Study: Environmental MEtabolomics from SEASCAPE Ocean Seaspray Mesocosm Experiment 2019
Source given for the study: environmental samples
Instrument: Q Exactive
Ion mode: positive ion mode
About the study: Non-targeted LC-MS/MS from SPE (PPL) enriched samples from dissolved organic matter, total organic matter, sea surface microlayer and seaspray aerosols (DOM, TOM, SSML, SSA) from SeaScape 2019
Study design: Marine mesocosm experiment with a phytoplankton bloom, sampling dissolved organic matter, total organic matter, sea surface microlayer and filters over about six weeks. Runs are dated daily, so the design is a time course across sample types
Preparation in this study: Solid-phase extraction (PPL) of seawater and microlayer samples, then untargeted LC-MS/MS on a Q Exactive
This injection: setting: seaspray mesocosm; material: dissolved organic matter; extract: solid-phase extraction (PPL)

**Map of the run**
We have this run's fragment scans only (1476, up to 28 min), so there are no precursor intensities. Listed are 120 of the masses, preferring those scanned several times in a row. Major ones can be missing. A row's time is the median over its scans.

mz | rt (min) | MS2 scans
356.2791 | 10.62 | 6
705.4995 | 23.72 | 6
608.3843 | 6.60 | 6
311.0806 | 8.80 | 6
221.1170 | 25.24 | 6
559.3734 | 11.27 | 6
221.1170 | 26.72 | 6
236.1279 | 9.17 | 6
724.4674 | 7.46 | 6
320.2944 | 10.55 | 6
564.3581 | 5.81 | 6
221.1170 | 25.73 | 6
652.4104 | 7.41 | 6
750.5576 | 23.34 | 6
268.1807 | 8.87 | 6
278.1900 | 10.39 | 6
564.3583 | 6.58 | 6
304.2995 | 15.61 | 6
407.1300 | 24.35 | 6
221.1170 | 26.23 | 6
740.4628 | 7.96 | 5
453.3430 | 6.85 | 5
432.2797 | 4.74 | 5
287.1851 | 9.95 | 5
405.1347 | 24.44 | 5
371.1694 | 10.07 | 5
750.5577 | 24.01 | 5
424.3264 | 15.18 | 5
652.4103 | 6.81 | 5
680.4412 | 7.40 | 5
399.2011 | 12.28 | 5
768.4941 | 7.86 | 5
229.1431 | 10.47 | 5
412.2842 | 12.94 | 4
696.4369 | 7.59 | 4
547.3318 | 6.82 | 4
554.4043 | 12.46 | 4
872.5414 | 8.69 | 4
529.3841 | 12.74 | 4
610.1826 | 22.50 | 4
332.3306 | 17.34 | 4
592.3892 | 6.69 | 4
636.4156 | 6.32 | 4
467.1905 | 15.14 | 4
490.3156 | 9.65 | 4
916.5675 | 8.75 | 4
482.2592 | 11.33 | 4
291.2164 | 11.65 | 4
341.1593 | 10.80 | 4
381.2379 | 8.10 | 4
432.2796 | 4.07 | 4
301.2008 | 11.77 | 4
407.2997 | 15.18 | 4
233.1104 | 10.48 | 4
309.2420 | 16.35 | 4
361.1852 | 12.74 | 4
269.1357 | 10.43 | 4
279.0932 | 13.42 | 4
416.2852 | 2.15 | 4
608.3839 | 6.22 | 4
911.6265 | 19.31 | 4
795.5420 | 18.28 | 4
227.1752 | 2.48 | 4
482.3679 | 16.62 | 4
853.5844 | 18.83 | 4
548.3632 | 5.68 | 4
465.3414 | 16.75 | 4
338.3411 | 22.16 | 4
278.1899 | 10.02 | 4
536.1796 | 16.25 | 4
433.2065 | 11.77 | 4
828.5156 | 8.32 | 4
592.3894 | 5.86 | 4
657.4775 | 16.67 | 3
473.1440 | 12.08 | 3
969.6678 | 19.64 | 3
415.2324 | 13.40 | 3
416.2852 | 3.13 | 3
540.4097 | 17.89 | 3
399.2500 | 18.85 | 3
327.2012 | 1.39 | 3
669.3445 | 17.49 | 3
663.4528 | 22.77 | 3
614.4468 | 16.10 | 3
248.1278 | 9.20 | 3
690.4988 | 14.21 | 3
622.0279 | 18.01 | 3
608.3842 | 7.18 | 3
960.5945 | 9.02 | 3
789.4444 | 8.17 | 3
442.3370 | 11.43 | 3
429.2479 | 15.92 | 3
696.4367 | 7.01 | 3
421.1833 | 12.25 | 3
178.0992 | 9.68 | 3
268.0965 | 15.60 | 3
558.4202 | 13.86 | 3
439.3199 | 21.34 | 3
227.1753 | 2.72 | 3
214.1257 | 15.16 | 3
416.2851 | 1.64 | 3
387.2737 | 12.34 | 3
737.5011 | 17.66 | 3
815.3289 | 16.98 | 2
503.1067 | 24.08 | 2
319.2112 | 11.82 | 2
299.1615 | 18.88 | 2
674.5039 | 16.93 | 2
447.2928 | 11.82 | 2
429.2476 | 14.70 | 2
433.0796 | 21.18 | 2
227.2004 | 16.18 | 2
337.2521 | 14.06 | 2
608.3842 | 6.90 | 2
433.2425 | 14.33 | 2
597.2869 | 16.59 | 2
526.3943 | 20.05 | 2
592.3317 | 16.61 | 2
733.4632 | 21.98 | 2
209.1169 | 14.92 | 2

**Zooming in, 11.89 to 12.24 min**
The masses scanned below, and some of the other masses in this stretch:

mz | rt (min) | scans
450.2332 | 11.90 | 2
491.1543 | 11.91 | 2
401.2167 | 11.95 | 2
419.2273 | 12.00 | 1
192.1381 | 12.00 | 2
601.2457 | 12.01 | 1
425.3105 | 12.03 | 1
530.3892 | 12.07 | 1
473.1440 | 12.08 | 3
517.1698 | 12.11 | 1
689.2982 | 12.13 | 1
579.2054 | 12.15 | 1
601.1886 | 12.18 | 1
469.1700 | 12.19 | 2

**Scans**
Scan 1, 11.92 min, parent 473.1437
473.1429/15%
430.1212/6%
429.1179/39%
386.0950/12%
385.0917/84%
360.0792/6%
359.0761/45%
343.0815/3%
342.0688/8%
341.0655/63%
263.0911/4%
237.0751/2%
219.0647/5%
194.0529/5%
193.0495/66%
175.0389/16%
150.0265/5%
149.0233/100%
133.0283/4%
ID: [M+H]+ of C24H24O10; a weak lead is O=C1OCCOCCOC(=O)c2cccc(c2)C(=O)OCCOCCOC(=O)c2cccc1c2 or something close to it. Estimated probability 0.52. Likely class: Carboxylic acids and derivatives.
Peak formulas, by exact mass: 149.0233 = C8H5O3+; 175.0389 = C10H7O3+; 193.0495 = C10H9O4+; 219.0647 = C12H11O4+; 263.0911 = C14H15O5+; 341.0655 = C18H13O7+ loss of C6H12O3; 359.0761 = C18H15O8+ loss of C6H10O2; 385.0917 = C20H17O8+ loss of C4H8O2; 429.1179 = C22H21O9+ loss of C2H4O; 473.1429 = C24H25O10+ (precursor)

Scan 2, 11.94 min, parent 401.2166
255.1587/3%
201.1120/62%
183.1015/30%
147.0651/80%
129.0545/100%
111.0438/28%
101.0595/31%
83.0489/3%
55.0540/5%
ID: The ion is C20H33O8+. Estimated probability 1.00. Likely class: Carboxylic acids and derivatives.
Peak formulas, by exact mass: 55.0540 = C4H7+; 101.0595 = C5H9O2+; 111.0438 = C6H7O2+; 129.0545 = C6H9O3+; 147.0651 = C6H11O4+; 183.1015 = C10H15O3+; 201.1120 = C10H17O4+

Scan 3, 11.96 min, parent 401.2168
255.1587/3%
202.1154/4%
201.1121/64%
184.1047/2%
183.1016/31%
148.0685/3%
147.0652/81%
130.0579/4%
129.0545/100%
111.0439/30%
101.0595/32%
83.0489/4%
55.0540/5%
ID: The ion is C20H33O8+. Estimated probability 1.00. Likely class: Carboxylic acids and derivatives.
Peak formulas, by exact mass: 55.0540 = C4H7+; 101.0595 = C5H9O2+; 111.0439 = C6H7O2+; 129.0545 = C6H9O3+; 147.0652 = C6H11O4+; 183.1016 = C10H15O3+; 201.1121 = C10H17O4+

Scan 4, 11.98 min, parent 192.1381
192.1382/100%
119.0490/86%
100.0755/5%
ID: The ion is C12H18NO+. Estimated probability 1.00. Likely class: Benzene and substituted derivatives.
Peak formulas, by exact mass: 100.0755 = C5H10NO+ loss of C7H8; 119.0490 = C8H7O+ loss of C4H11N; 192.1382 = C12H18NO+ (precursor)

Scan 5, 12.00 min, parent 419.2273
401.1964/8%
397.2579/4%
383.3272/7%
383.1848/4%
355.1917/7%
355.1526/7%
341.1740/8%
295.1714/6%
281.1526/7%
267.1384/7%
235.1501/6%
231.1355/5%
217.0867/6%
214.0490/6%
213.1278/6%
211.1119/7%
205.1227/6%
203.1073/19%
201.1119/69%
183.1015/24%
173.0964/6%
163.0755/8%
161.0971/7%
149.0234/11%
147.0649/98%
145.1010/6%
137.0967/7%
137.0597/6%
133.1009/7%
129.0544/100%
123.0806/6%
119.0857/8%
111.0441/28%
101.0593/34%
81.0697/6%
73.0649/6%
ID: Tentatively (AA-BD)2 linear, O=C(O)CCCCC(=O)OCCCCOC(=O)CCCCC(=O)OCCCCO (C20H34O9, [M+H]+). Estimated probability 0.57.
Chance of each structure for C20H34O9 [M+H]+: 0.57 (AA-BD)2 linear, O=C(O)CCCCC(=O)OCCCCOC(=O)CCCCC(=O)OCCCCO; 0.43 something else
Peak formulas, by exact mass: 73.0649 = C4H9O+; 81.0697 = C6H9+; 101.0593 = C5H9O2+; 111.0441 = C6H7O2+; 119.0857 = C9H11+; 123.0806 = C8H11O+; 129.0544 = C6H9O3+; 133.1009 = C10H13+; 137.0597 = C8H9O2+; 137.0967 = C9H13O+; 145.1010 = C11H13+; 147.0649 = C6H11O4+; 149.0234 = C8H5O3+; 163.0755 = C10H11O2+; 173.0964 = C12H13O+; 183.1015 = C10H15O3+; 201.1119 = C10H17O4+; 203.1073 = C13H15O2+; 205.1227 = C13H17O2+; 211.1119 = C15H15O+; 213.1278 = C15H17O+

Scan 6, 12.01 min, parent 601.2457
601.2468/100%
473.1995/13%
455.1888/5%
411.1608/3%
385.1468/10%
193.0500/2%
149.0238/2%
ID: Ion C26H42NaO14+, likely [M+Na]+ of C26H42O14; structure open. Estimated probability 0.97. Likely class: Carboxylic acids and derivatives.
Chance of each structure for C26H42O14 [M+Na]+: 0.15 O=C(O)CCCCC(=O)OCCOCCOC(=O)CCCCC(=O)OCCOCCOC(=O)CCCCC(=O)O (in silico); 0.85 something else
Peak formulas, by exact mass: 149.0238 = C8H5O3+; 193.0500 = C10H9O4+; 385.1468 = C16H26NaO9+; 411.1608 = C18H28NaO9+ loss of C8H14O5; 455.1888 = C20H32NaO10+ loss of C6H10O4; 473.1995 = C20H34NaO11+ loss of C6H8O3; 601.2468 = C26H42NaO14+ (precursor)

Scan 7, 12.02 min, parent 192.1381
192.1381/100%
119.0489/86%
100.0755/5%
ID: The ion is C12H18NO+. Estimated probability 1.00. Likely class: Benzene and substituted derivatives.
Peak formulas, by exact mass: 100.0755 = C5H10NO+ loss of C7H8; 119.0489 = C8H7O+ loss of C4H11N; 192.1381 = C12H18NO+ (precursor)

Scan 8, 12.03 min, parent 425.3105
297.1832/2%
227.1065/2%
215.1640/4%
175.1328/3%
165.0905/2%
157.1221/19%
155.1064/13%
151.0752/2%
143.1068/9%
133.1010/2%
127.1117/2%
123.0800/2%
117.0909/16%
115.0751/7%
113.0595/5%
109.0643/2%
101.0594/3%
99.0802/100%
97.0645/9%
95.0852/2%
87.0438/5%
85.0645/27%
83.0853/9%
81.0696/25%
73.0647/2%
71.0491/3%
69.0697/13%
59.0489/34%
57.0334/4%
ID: [M+H]+ of C21H44O8; a weak lead is PPG (7), CC(O)COC(C)COC(C)COC(C)COC(C)COC(C)COC(C)CO or something close to it. Estimated probability 0.57. Likely class: Organooxygen compounds.
Chance of each structure for C21H44O8 [M+H]+: 0.10 PPG (7), CC(O)COC(C)COC(C)COC(C)COC(C)COC(C)COC(C)CO; 0.90 something else
Peak formulas, by exact mass: 59.0489 = C3H7O+; 69.0697 = C5H9+; 81.0696 = C6H9+; 83.0853 = C6H11+; 85.0645 = C5H9O+; 87.0438 = C4H7O2+; 97.0645 = C6H9O+; 99.0802 = C6H11O+; 113.0595 = C6H9O2+; 115.0751 = C6H11O2+; 117.0909 = C6H13O2+; 143.1068 = C8H15O2+; 155.1064 = C9H15O2+; 157.1221 = C9H17O2+

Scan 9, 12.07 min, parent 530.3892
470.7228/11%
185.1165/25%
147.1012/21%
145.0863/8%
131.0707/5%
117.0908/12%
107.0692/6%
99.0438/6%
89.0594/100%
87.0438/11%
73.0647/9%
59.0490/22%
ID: Ion C25H56NO10+, likely [M+NH4]+ of C25H52O10; structure open. Estimated probability 0.89.
Chance of each structure for C25H52O10 [M+NH4]+: 0.08 CC(CO)OCC(C)OCC(C)OCC(C)OCC(C)OCC(C)OCC(C)OCCOCCO (in silico); 0.03 COCC(O)COC(C)COC(C)COC(C)COC(C)COC(C)COC(C)COC(C)CO; 0.89 something else
Peak formulas, by exact mass: 59.0490 = C3H7O+; 73.0647 = C4H9O+; 87.0438 = C4H7O2+; 89.0594 = C4H9O2+; 99.0438 = C5H7O2+; 107.0692 = C4H11O3+; 117.0908 = C6H13O2+; 131.0707 = C6H11O3+; 145.0863 = C7H13O3+; 147.1012 = C7H15O3+; 185.1165 = C10H17O3+

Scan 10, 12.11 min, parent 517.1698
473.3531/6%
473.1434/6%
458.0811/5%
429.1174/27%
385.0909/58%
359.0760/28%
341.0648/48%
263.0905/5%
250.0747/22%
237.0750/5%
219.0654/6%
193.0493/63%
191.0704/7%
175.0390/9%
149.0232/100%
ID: The ion is C26H29O11+. Estimated probability 0.95. Likely class: Carboxylic acids and derivatives.
Peak formulas, by exact mass: 149.0232 = C8H5O3+; 175.0390 = C10H7O3+; 191.0704 = C11H11O3+; 193.0493 = C10H9O4+; 219.0654 = C12H11O4+; 237.0750 = C12H13O5+; 263.0905 = C14H15O5+; 341.0648 = C18H13O7+ loss of C8H16O4; 359.0760 = C18H15O8+ loss of C8H14O3; 385.0909 = C20H17O8+ loss of C6H12O3; 429.1174 = C22H21O9+ loss of C4H8O2; 473.1434 = C24H25O10+ loss of C2H4O

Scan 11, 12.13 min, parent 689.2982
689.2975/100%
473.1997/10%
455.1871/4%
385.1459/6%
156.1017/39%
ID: Tentative composition C30H50NaO16+. Another ion of the same compound would help confirm this.

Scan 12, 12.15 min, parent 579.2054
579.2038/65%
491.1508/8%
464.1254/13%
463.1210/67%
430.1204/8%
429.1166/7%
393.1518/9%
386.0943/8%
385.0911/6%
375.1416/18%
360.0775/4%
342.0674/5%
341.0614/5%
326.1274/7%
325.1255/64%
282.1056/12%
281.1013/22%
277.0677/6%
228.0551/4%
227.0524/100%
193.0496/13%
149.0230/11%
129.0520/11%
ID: Ion C26H36NaO13+, likely [M+Na]+ of C26H36O13; structure open. A better scan would help confirm this. Estimated probability 0.75.
Peak formulas, by exact mass: 129.0520 = C4H10NaO3+; 149.0230 = C8H5O3+; 193.0496 = C10H9O4+; 227.0524 = C8H12NaO6+; 277.0677 = C12H14NaO6+; 281.1013 = C14H17O6+; 325.1255 = C14H22NaO7+; 375.1416 = C18H24NaO7+; 393.1518 = C18H26NaO8+ loss of C8H10O5; 463.1210 = C20H24NaO11+ loss of C6H12O2; 491.1508 = C22H28NaO11+ loss of C4H8O2; 579.2038 = C26H36NaO13+ (precursor)

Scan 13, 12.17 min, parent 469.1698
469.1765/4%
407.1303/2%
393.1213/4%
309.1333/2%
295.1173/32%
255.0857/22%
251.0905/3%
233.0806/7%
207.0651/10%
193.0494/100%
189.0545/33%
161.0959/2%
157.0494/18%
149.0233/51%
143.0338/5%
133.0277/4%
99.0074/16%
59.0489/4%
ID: Ion C22H29O11+, likely [M+H]+ of C22H28O11; structure open. Estimated probability 0.85.
Peak formulas, by exact mass: 99.0074 = C4H3O3+; 143.0338 = C6H7O4+; 149.0233 = C8H5O3+; 157.0494 = C7H9O4+; 189.0545 = C11H9O3+; 193.0494 = C10H9O4+; 207.0651 = C11H11O4+; 233.0806 = C13H13O4+; 255.0857 = C12H15O6+; 295.1173 = C15H19O6+ loss of C7H10O5

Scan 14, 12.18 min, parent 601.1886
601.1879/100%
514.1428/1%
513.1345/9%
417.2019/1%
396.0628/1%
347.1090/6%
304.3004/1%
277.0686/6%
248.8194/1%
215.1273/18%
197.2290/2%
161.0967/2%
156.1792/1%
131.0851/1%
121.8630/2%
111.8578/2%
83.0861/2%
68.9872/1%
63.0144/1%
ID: Appears at about the same time as scan 12, and together they fit one molecule, C26H36O13, as [M+Na]+ there and [M+2Na-H]+ here. Going by this scan only: Ion C28H34NaO13+, likely [M+Na]+ of C28H34O13; structure open. Estimated probability 0.91.
Chance of each structure for C28H34O13 [M+Na]+: 0.18 O=C(OCCOCCO)c1ccccc1C(=O)OCCOCCOC(=O)c1ccccc1C(=O)OCCOCCO; 0.12 O=C(OCCOCCO)c1ccc(C(=O)OCCOCCOC(=O)c2ccc(C(=O)OCCOCCO)cc2)cc1 (in silico); 0.70 something else
Peak formulas, by exact mass: 83.0861 = C6H11+; 131.0851 = C10H11+; 161.0967 = C11H13O+; 215.1273 = C11H19O4+; 277.0686 = C12H14NaO6+; 347.1090 = C16H20NaO7+; 417.2019 = C25H30NaO4+ loss of C3H4O9; 513.1345 = C24H26NaO11+ loss of C4H8O2; 601.1879 = C28H34NaO13+ (precursor)

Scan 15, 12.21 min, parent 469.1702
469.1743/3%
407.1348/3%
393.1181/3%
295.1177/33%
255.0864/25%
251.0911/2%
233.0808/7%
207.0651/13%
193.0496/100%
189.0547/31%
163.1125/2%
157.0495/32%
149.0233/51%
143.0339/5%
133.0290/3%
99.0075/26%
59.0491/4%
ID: Ion C22H29O11+, likely [M+H]+ of C22H28O11; structure open. Estimated probability 0.85.
Peak formulas, by exact mass: 99.0075 = C4H3O3+; 143.0339 = C6H7O4+; 149.0233 = C8H5O3+; 157.0495 = C7H9O4+; 189.0547 = C11H9O3+; 193.0496 = C10H9O4+; 207.0651 = C11H11O4+; 233.0808 = C13H13O4+; 255.0864 = C12H15O6+; 295.1177 = C15H19O6+ loss of C7H10O5; 469.1743 = C22H29O11+ (precursor)

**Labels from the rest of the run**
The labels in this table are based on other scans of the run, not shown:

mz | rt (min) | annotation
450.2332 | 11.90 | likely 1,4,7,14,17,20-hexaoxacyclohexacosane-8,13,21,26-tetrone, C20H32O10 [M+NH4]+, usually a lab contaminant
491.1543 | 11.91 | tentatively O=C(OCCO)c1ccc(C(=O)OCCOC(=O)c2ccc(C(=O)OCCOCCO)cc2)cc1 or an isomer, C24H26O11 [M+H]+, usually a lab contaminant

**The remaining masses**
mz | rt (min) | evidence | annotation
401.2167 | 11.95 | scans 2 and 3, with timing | probably [M+H-H2O]+ of the molecule that gives 419.2273 (tentatively (AA-BD)2 linear), usually a lab contaminant
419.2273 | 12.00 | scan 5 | tentatively (AA-BD)2 linear, C20H34O9 [M+H]+, usually a lab contaminant
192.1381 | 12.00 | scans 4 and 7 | C12H18NO+
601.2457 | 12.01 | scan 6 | probably C26H42O14 [M+Na]+
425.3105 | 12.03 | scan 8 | tentatively PPG (7) or an isomer, C21H44O8 [M+H]+, usually a lab contaminant
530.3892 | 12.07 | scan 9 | probably C25H52O10 [M+NH4]+
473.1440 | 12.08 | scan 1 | tentatively O=C1OCCOCCOC(=O)c2cccc(c2)C(=O)OCCOCCOC(=O)c2cccc1c2 or an isomer, C24H24O10 [M+H]+, usually a lab contaminant
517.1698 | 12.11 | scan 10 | C26H29O11+
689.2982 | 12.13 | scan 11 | tentatively C30H50NaO16+
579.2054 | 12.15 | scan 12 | probably C26H36O13 [M+Na]+
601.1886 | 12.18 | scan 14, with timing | probably C28H34O13 [M+Na]+, though it may just be [M+2Na-H]+ of the molecule that gives 579.2054 (C26H36O13)
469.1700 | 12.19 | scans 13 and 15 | probably C22H28O11 [M+H]+

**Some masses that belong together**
- At 12.00 min, 2 masses probably come from one molecule, tentatively (AA-BD)2 linear (C20H34O9), usually a lab contaminant: 419.2273 [M+H]+ and 401.2167 [M+H-H2O]+.